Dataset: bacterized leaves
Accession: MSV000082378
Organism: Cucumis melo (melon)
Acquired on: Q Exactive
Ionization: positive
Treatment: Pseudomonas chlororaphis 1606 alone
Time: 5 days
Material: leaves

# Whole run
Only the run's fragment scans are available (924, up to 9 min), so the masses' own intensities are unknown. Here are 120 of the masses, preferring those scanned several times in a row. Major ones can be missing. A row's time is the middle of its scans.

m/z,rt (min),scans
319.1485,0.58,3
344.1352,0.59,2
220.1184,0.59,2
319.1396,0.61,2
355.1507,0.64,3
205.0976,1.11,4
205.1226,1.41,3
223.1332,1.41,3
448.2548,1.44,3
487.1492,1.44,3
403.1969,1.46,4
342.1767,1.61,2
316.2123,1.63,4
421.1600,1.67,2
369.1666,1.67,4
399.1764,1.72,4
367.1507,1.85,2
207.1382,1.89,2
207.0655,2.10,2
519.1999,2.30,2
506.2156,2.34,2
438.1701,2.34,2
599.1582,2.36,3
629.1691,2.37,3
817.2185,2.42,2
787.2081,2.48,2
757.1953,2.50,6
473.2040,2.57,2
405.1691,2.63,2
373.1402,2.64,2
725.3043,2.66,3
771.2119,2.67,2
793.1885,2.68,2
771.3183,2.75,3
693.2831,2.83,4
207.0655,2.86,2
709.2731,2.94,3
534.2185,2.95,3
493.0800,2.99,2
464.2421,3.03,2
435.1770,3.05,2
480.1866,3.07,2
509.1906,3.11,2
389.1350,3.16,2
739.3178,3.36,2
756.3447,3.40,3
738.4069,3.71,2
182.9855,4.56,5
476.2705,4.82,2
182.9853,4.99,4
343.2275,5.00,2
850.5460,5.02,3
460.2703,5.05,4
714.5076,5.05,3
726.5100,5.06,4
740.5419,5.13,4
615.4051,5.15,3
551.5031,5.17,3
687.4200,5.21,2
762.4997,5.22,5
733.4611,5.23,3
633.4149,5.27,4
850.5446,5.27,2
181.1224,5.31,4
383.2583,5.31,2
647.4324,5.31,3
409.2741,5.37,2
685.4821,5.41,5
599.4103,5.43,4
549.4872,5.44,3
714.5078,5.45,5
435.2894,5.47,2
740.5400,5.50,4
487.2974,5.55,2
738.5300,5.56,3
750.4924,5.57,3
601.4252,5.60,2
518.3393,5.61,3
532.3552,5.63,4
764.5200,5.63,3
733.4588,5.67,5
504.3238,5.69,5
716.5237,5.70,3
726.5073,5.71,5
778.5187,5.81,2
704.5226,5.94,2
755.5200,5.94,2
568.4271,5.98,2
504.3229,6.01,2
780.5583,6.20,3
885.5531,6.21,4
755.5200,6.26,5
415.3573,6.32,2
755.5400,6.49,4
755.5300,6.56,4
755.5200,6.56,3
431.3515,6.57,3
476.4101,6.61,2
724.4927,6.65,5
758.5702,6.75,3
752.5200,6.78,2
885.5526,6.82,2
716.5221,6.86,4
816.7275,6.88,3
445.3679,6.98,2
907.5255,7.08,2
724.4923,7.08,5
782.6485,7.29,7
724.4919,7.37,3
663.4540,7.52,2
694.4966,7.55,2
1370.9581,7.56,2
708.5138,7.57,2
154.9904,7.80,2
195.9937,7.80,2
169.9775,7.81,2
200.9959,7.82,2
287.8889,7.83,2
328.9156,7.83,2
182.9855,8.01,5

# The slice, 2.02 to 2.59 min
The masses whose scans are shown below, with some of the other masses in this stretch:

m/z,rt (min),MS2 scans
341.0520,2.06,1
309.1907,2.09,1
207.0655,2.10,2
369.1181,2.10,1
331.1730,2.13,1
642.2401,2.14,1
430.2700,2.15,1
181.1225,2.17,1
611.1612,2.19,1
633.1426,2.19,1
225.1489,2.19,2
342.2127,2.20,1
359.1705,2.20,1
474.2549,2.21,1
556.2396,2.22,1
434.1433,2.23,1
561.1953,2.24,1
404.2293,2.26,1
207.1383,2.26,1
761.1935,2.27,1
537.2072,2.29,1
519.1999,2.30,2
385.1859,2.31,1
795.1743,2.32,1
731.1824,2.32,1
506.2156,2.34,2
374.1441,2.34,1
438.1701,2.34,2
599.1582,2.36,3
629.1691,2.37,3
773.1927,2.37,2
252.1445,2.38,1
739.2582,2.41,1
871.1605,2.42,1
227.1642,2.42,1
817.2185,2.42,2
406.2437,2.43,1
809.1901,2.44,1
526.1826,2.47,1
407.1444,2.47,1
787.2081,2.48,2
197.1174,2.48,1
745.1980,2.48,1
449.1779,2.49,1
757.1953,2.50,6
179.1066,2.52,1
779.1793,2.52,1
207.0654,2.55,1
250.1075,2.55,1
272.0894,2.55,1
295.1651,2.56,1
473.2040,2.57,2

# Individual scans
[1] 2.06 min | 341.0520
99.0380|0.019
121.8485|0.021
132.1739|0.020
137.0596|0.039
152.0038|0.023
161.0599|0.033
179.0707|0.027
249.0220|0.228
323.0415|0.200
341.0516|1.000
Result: Neutral losses: H2O to 323.0415. Formula candidates: C15H17O5S2+ 0.19.

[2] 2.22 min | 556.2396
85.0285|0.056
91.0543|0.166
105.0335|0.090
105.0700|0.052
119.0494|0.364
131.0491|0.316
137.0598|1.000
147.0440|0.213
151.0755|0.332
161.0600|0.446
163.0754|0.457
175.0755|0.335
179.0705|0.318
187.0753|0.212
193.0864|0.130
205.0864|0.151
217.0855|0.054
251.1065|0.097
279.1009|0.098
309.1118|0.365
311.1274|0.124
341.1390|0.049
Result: Tentatively COc1cc(C(OC2OC(CO)C(O)C(O)C2O)C(CO)Oc2ccc(C=CCO)cc2OC)ccc1O or a related isomer (C26H34O12, [M+NH4]+). Confidence 0.53.
Annotated peaks:
- 279.1009: C18H15O3+
- 251.1065: C17H15O2+
- 217.0855: C13H13O3+
- 205.0864: C12H13O3+
- 193.0864: C11H13O3+
- 187.0753: C12H11O2+
- 179.0705: C10H11O3+
- 175.0755: C11H11O2+
- 163.0754: C10H11O2+
- 161.0600: C10H9O2+
- 151.0755: C9H11O2+
- 147.0440: C9H7O2+
- 137.0598: C8H9O2+
- 131.0491: C9H7O+
- 119.0494: C8H7O+
- 105.0700: C8H9+
- 105.0335: C7H5O+
- 91.0543: C7H7+
- 85.0285: C4H5O2+

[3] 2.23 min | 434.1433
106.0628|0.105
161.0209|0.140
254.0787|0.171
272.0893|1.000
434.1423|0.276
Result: Neutral losses: C6H10O5 to 272.0893, C6H12O6 to 254.0787. Formula candidates: C14H29NO12P+ 0.54; C19H25NNaO9+ 0.39. If C14H29NO12P+: fragment formulas: 272.0893 C8H19NO7P+, 254.0787 C8H17NO6P+, 161.0209 C2H10O6P+.

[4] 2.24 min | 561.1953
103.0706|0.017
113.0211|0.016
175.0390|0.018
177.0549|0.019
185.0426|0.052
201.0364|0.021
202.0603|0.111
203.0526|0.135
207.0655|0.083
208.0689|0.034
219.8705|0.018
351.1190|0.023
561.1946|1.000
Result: Elutes with scan 2, and the two masses fit one molecule, C26H34O12, as [M+NH4]+ there and [M+Na]+ here. The ion is then C26H34NaO12+.
Candidates for C26H34O12 [M+Na]+, with the chance of each:
- Tanegoside (Not validated), COc1cc(C2OCC(C(OC3OC(CO)C(O)C(O)C3O)c3ccc(O)c(OC)c3)C2CO)ccc1O: 11%
- none of these: 89%
Annotated peaks:
- 561.1946: C26H34NaO12+ precursor
- 351.1190: C19H20NaO5+
- 207.0655: C11H11O4+
- 203.0526: C6H12NaO6+
- 202.0603: C10H11NaO3+•
- 201.0364: C6H10NaO6+
- 185.0426: C6H10NaO5+
- 177.0549: C10H9O3+
- 175.0390: C10H7O3+
- 113.0211: C3H6NaO3+

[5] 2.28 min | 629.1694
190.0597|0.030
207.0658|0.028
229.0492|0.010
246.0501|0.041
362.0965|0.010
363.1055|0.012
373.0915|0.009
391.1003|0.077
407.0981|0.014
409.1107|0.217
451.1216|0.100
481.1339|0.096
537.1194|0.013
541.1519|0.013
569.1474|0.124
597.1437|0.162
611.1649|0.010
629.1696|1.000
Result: C25H34NaO17+; most likely C25H34O17 as [M+Na]+. No structure assigned. Confidence 0.73.
Annotated peaks:
- 629.1696: C25H34NaO17+ precursor
- 597.1437: C24H30NaO16+ (loss of CH4O)
- 569.1474: C23H30NaO15+ (loss of C2H4O2)
- 541.1519: C22H30NaO14+ (loss of C3H4O3)
- 537.1194: C22H26NaO14+ (loss of C3H8O3)
- 409.1107: C17H22NaO10+
- 407.0981: C19H19O10+
- 391.1003: C17H20NaO9+
- 363.1055: C16H20NaO8+
- 246.0501: C11H11NaO5+•
- 229.0492: C13H9O4+
- 207.0658: C11H11O4+
- 190.0597: C9H11NaO3+•

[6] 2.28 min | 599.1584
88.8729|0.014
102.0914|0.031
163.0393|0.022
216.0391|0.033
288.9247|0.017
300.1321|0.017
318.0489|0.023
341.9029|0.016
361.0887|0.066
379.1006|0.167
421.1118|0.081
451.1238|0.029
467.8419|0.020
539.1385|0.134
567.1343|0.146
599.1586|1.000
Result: C24H32NaO16+; most likely C24H32O16 as [M+Na]+. No structure assigned. Confidence 0.86.
Annotated peaks:
- 599.1586: C24H32NaO16+ precursor
- 567.1343: C23H28NaO15+ (loss of CH4O)
- 539.1385: C22H28NaO14+ (loss of C2H4O2)
- 451.1238: C21H23O11+
- 379.1006: C16H20NaO9+
- 361.0887: C16H18NaO8+
- 216.0391: C10H9NaO4+•
- 163.0393: C9H7O3+

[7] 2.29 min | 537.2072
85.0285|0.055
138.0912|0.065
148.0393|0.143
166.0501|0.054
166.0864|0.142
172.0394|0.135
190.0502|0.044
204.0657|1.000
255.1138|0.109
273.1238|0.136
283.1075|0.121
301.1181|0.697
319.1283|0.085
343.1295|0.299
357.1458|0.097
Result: C25H33N2O11+; most likely C25H32N2O11 as [M+H]+. No structure assigned. Confidence 0.70.
Annotated peaks:
- 357.1458: C19H21N2O5+
- 343.1295: C18H19N2O5+
- 319.1283: C16H19N2O5+
- 301.1181: C16H17N2O4+
- 283.1075: C16H15N2O3+
- 273.1238: C15H17N2O3+
- 255.1138: C15H15N2O2+
- 204.0657: C11H10NO3+
- 190.0502: C10H8NO3+
- 172.0394: C10H6NO2+
- 166.0864: C9H12NO2+
- 166.0501: C8H8NO3+
- 148.0393: C8H6NO2+
- 138.0912: C8H12NO+
- 85.0285: C4H5O2+

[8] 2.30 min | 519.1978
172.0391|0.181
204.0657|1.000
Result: Ion formula probably C25H31N2O10+. Another ion of the same compound would help confirm this. Confidence 0.69.
Annotated peaks:
- 204.0657: C11H10NO3+
- 172.0391: C10H6NO2+

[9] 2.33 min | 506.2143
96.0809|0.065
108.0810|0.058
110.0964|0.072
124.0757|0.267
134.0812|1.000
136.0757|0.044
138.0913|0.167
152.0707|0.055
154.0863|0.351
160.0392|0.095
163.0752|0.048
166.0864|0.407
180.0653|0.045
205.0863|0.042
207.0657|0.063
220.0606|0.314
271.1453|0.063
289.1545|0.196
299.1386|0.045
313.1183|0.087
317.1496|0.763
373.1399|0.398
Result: Small ions: 154.0863 C8H12NO2+, 152.0707 C8H10NO2+, 138.0913 C8H12NO+, 134.0812 C5H12NO3+, 124.0757 C7H10NO+, 110.0964 C7H12N+, 108.0810 C7H10N+, 96.0809 C6H10N+. Formula candidates: C24H32N3O9+ 0.24.

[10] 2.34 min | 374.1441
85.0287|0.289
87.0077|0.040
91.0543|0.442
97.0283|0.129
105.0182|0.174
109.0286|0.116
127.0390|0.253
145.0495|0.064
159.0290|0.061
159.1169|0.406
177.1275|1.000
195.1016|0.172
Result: Tentatively O=C(O)CC(=O)OCC1OC(OCc2ccccc2)C(O)C(O)C1O or a related isomer (C16H20O9, [M+NH4]+). Confidence 0.64.
Annotated peaks:
- 195.1016: C11H15O3+
- 177.1275: C12H17O+
- 159.1169: C12H15+
- 159.0290: C6H7O5+
- 145.0495: C6H9O4+
- 127.0390: C6H7O3+
- 109.0286: C6H5O2+
- 105.0182: C3H5O4+
- 97.0283: C5H5O2+
- 91.0543: C7H7+
- 87.0077: C3H3O3+
- 85.0287: C4H5O2+

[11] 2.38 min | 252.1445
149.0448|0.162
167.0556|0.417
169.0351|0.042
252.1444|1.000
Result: Reads as siloxane background ion. Confidence 0.95.

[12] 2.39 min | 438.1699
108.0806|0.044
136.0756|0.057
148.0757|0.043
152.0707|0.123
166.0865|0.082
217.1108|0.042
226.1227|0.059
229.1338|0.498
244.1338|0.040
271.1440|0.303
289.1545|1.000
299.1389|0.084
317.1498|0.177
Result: Formula candidates: C20H28N3O6S+ 0.71. Top candidate: [M+H]+ of C20H27N3O6S. If C20H28N3O6S+: fragment formulas: 317.1498 C17H21N2O4+, 299.1389 C17H19N2O3+, 289.1545 C16H21N2O3+, 271.1440 C16H19N2O2+, 244.1338 C15H18NO2+, 229.1338 C14H17N2O+, 166.0865 C9H12NO2+, 152.0707 C8H10NO2+, 148.0757 C9H10NO+, 136.0756 C8H10NO+, 108.0806 C7H10N+.

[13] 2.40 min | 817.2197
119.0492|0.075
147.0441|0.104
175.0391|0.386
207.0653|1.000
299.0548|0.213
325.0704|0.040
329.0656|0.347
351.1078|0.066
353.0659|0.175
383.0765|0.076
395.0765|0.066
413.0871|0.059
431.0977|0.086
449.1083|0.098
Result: Tentatively 7-O-(6-sinapoylglucosyl)isoorientin, COc1cc(C=CC(=O)OCC2OC(Oc3cc4oc(-c5ccc(O)c(O)c5)cc(=O)c4c(O)c3C3OC(CO)C(O)C(O)C3O)C(O)C(O)C2O)cc(OC)c1O or a related isomer (C38H40O20, [M+H]+). Confidence 0.53. Class: Flavonoids.
Candidates for C38H40O20 [M+H]+, with the chance of each:
- 7-O-(6-sinapoylglucosyl)isoorientin, COc1cc(C=CC(=O)OCC2OC(Oc3cc4oc(-c5ccc(O)c(O)c5)cc(=O)c4c(O)c3C3OC(CO)C(O)C(O)C3O)C(O)C(O)C2O)cc(OC)c1O: 27%
- none of these: 73%
Annotated peaks:
- 449.1083: C21H21O11+
- 431.0977: C21H19O10+
- 413.0871: C21H17O9+
- 395.0765: C21H15O8+
- 383.0765: C20H15O8+
- 353.0659: C19H13O7+
- 351.1078: C17H19O8+
- 329.0656: C17H13O7+
- 325.0704: C18H13O6+
- 299.0548: C16H11O6+
- 207.0653: C11H11O4+
- 175.0391: C10H7O3+
- 147.0441: C9H7O2+
- 119.0492: C8H7O+

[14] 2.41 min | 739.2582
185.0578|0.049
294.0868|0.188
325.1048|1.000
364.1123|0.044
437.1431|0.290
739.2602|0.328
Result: Formula candidates: C36H44NaO15+ 0.57. Top candidate: [M+Na]+ of C36H44O15. If C36H44NaO15+: fragment formulas: 325.1048 C17H18NaO5+, 185.0578 C10H10NaO2+.

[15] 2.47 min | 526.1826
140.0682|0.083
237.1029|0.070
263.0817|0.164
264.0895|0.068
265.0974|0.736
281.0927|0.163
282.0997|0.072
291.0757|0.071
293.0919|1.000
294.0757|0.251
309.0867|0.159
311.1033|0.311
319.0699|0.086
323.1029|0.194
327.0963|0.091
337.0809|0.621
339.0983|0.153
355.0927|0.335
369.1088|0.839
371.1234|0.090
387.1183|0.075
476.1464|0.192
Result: Neutral losses: C8H13NO5 to 323.1029. Formula candidates: C26H28N3O9+ 0.22.

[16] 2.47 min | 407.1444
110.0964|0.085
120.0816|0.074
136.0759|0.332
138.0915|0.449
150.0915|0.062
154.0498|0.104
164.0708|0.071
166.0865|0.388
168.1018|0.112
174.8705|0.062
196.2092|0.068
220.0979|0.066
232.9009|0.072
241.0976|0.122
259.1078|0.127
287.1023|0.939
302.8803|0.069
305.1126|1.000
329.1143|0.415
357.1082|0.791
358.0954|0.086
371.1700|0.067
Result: Small ions: 154.0498 C7H8NO3+, 150.0915 C9H12NO+, 138.0915 C8H12NO+, 136.0759 C8H10NO+, 110.0964 C7H12N+. Commonly read as 136.0759 (tyrosine immonium), though other structures fit. Formula candidates: C19H23N2O8+ 0.17.

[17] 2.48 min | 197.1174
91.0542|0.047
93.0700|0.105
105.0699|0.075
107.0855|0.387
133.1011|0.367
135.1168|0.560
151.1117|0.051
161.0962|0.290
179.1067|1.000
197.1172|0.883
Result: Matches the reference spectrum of Loliolide. Formula C11H16O3, ion [M+H]+, structure CC1(C)CC(O)CC2(C)OC(=O)C=C12. Belongs to Organoheterocyclic compounds > Benzofurans.
Annotated peaks:
- 197.1172: C11H17O3+ precursor
- 179.1067: C11H15O2+ (loss of H2O)
- 161.0962: C11H13O+ (loss of 2 H2O)
- 151.1117: C10H15O+ (loss of CH2O2)
- 135.1168: C10H15+ (loss of CH2O3)
- 133.1011: C10H13+ (loss of CH2O2 + H2O)
- 107.0855: C8H11+ (loss of C3H6O3)
- 105.0699: C8H9+ (loss of C3H8O3)
- 93.0700: C7H9+
- 91.0542: C7H7+

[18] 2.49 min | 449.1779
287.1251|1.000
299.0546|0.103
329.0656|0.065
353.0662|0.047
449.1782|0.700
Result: C21H30NaO9+; most likely C21H30O9 as [M+Na]+. No structure assigned. Confidence 0.80.
Annotated peaks:
- 449.1782: C21H30NaO9+ precursor
- 287.1251: C15H20NaO4+

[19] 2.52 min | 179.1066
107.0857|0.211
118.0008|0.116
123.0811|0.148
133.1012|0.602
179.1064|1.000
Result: Comes out with scan 17, and the two masses fit one molecule, C11H16O3, as [M+H]+ there and [M+H-H2O]+ here. The ion is then C11H15O2+.
Annotated peaks:
- 179.1064: C11H15O2+ precursor
- 133.1012: C10H13+ (loss of CH2O2)
- 123.0811: C8H11O+ (loss of C3H4O)
- 107.0857: C8H11+ (loss of C3H4O2)

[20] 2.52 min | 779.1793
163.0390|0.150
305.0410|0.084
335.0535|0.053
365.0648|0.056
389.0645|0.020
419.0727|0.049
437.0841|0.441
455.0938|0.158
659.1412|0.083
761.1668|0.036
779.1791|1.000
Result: Tentatively Isovitexin 7-O-(6'''-caffeoyl)-glucopyranoside, O=C(C=Cc1ccc(O)c(O)c1)OCC1OC(Oc2cc3oc(-c4ccc(O)cc4)cc(=O)c3c(O)c2C2OC(CO)C(O)C(O)C2O)C(O)C(O)C1O or a related isomer (C36H36O18, [M+Na]+). Confidence 0.53. Class: Flavonoids.
Candidates for C36H36O18 [M+Na]+, with the chance of each:
- Isovitexin 7-O-(6'''-caffeoyl)-glucopyranoside, O=C(C=Cc1ccc(O)c(O)c1)OCC1OC(Oc2cc3oc(-c4ccc(O)cc4)cc(=O)c3c(O)c2C2OC(CO)C(O)C(O)C2O)C(O)C(O)C1O: 13%
- O=C(C=Cc1ccc(O)c(O)c1)OCC1OC(OC2C(c3c(O)cc4oc(-c5ccc(O)cc5)cc(=O)c4c3O)OC(CO)C(O)C2O)C(O)C(O)C1O: 6%
- none of these: 81%
Annotated peaks:
- 779.1791: C36H36NaO18+ precursor
- 761.1668: C36H34NaO17+ (loss of H2O)
- 659.1412: C34H27O14+
- 455.0938: C21H20NaO10+
- 437.0841: C21H18NaO9+
- 419.0727: C21H16NaO8+
- 335.0535: C17H12NaO6+
- 305.0410: C16H10NaO5+
- 163.0390: C9H7O3+

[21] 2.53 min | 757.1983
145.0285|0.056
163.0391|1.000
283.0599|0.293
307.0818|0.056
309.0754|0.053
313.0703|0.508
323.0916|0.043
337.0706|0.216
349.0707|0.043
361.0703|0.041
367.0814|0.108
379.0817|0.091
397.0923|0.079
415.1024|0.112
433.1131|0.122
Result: Comes out with scan 20, and together they fit one molecule, C36H36O18, as [M+Na]+ there and [M+H]+ here. Without that clue: Tentatively O=C(C=Cc1ccc(O)c(O)c1)OCC1OC(OC2C(c3c(O)cc4oc(-c5ccc(O)cc5)cc(=O)c4c3O)OC(CO)C(O)C2O)C(O)C(O)C1O or a related isomer (C36H36O18, [M+H]+). Confidence 0.53. Class: Flavonoids.
Candidates for C36H36O18 [M+H]+, with the chance of each:
- O=C(C=Cc1ccc(O)c(O)c1)OCC1OC(OC2C(c3c(O)cc4oc(-c5ccc(O)cc5)cc(=O)c4c3O)OC(CO)C(O)C2O)C(O)C(O)C1O: 23%
- Isovitexin 7-O-(6'''-caffeoyl)-glucopyranoside, O=C(C=Cc1ccc(O)c(O)c1)OCC1OC(Oc2cc3oc(-c4ccc(O)cc4)cc(=O)c3c(O)c2C2OC(CO)C(O)C(O)C2O)C(O)C(O)C1O: 8%
- none of these: 69%
Annotated peaks:
- 433.1131: C21H21O10+
- 415.1024: C21H19O9+
- 397.0923: C21H17O8+
- 379.0817: C21H15O7+
- 367.0814: C20H15O7+
- 361.0703: C21H13O6+
- 349.0707: C20H13O6+
- 337.0706: C19H13O6+
- 323.0916: C19H15O5+
- 313.0703: C17H13O6+
- 309.0754: C18H13O5+
- 307.0818: C15H15O7+
- 283.0599: C16H11O5+
- 163.0391: C9H7O3+
- 145.0285: C9H5O2+

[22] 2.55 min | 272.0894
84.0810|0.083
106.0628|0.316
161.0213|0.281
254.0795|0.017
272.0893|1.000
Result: C13H15NNaO4+; most likely C13H15NO4 as [M+Na]+. No structure assigned. Confidence 0.78.
Candidates for C13H15NO4 [M+Na]+, with the chance of each:
- 1-(3-hydroxybenzoyl)piperidine-2-carboxylic acid, O=C(O)C1CCCCN1C(=O)c1cccc(O)c1: 17%
- none of these: 83%
Annotated peaks:
- 272.0893: C13H15NNaO4+ precursor
- 254.0795: C13H13NNaO3+ (loss of H2O)
- 161.0213: C7H6NaO3+
- 106.0628: C5H9NNa+
- 84.0810: C5H10N+

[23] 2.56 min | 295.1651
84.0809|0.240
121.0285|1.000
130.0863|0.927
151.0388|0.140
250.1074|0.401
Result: Neutral losses: C2H7N to 250.1074. Formula candidates: C15H23N2O4+ 0.90. Top candidate: [M+H]+ of C15H22N2O4. If C15H23N2O4+: fragment formulas: 250.1074 C13H16NO4+, 151.0388 C8H7O3+, 130.0863 C6H12NO2+, 121.0285 C7H5O2+, 84.0809 C5H10N+.

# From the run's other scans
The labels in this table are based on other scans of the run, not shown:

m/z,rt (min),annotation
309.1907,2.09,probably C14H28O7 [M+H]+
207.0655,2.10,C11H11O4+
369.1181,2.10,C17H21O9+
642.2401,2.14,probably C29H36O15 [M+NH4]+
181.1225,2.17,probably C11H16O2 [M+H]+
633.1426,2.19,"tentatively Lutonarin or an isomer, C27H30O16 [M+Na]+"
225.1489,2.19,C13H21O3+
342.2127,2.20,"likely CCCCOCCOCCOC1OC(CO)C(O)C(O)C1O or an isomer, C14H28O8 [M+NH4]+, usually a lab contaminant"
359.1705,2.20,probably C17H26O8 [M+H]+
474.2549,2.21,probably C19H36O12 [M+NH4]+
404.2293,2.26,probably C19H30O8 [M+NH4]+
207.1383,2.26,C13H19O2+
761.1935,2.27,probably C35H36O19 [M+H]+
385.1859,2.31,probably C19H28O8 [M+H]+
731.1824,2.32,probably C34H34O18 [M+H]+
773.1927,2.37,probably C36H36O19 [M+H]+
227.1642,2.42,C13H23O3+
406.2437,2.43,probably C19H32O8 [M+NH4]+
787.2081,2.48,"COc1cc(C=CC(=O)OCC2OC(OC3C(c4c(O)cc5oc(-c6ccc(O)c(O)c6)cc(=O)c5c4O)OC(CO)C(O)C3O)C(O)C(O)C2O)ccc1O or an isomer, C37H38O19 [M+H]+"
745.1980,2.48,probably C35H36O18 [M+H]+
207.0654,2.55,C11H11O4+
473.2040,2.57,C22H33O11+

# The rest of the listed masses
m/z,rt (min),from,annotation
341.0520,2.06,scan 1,unknown
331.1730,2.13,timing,probably [M+Na]+ of the molecule that gives 309.1907 (C14H28O7)
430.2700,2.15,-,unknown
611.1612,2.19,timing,probably [M+H]+ of the molecule that gives 633.1426 (tentatively Lutonarin or an isomer)
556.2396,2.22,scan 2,"tentatively COc1cc(C(OC2OC(CO)C(O)C(O)C2O)C(CO)Oc2ccc(C=CCO)cc2OC)ccc1O or an isomer, C26H34O12 [M+NH4]+"
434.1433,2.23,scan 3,unknown
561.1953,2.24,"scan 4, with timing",probably [M+Na]+ of the molecule that gives 556.2396 (C26H34O12)
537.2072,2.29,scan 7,probably C25H32N2O11 [M+H]+
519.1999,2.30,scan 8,tentatively C25H31N2O10+
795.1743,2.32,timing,probably [M+Na]+ of the molecule that gives 773.1927 (C36H36O19)
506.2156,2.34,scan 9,unknown
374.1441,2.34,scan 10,"tentatively O=C(O)CC(=O)OCC1OC(OCc2ccccc2)C(O)C(O)C1O or an isomer, C16H20O9 [M+NH4]+"
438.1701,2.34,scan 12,unknown
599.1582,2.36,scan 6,probably C24H32O16 [M+Na]+
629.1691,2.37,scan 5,probably C25H34O17 [M+Na]+
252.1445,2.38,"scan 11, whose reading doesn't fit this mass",unknown
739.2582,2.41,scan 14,unknown
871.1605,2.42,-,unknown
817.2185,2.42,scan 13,"tentatively 7-O-(6-sinapoylglucosyl)isoorientin or an isomer, C38H40O20 [M+H]+"
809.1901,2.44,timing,probably [M+Na]+ of the molecule that gives 787.2081 (C37H38O19)
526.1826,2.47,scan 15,unknown
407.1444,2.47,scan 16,unknown
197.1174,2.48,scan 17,"putatively Loliolide, C11H16O3 [M+H]+"
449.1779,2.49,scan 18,probably C21H30O9 [M+Na]+
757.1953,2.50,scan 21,"tentatively O=C(C=Cc1ccc(O)c(O)c1)OCC1OC(OC2C(c3c(O)cc4oc(-c5ccc(O)cc5)cc(=O)c4c3O)OC(CO)C(O)C2O)C(O)C(O)C1O or an isomer, C36H36O18 [M+H]+"
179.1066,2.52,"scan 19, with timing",probably [M+H-H2O]+ of the molecule that gives 197.1174 (putatively Loliolide)
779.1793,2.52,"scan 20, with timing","tentatively Isovitexin 7-O-(6'''-caffeoyl)-glucopyranoside or an isomer, C36H36O18 [M+Na]+, though it may just be [M+Na]+ of the molecule that gives 757.1953 (C36H36O18)"
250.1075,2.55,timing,probably [M+H]+ of the molecule that gives 272.0894 (C13H15NO4)
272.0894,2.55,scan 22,probably C13H15NO4 [M+Na]+
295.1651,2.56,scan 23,unknown

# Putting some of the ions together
- At 2.09 min, 2 masses probably come from one molecule, C14H28O7: 309.1907 [M+H]+ and 331.1730 [M+Na]+.
- At 2.19 min, 2 masses probably come from one molecule, tentatively Lutonarin or an isomer (C27H30O16): 633.1426 [M+Na]+ and 611.1612 [M+H]+.
- At 2.22 min, 2 masses probably come from one molecule, tentatively COc1cc(C(OC2OC(CO)C(O)C(O)C2O)C(CO)Oc2ccc(C=CCO)cc2OC)ccc1O or an isomer (C26H34O12): 556.2396 [M+NH4]+ and 561.1953 [M+Na]+.
- At 2.37 min, 2 masses probably come from one molecule, C36H36O19: 773.1927 [M+H]+ and 795.1743 [M+Na]+.
- At 2.48 min, 2 masses probably come from one molecule, COc1cc(C=CC(=O)OCC2OC(OC3C(c4c(O)cc5oc(-c6ccc(O)c(O)c6)cc(=O)c5c4O)OC(CO)C(O)C3O)C(O)C(O)C2O)ccc1O or an isomer (C37H38O19): 787.2081 [M+H]+ and 809.1901 [M+Na]+.
- At 2.48 min, 2 masses probably come from one molecule, putatively Loliolide (C11H16O3): 197.1174 [M+H]+ and 179.1066 [M+H-H2O]+.
- At 2.55 min, 2 masses probably come from one molecule, C13H15NO4: 272.0894 [M+Na]+ and 250.1075 [M+H]+.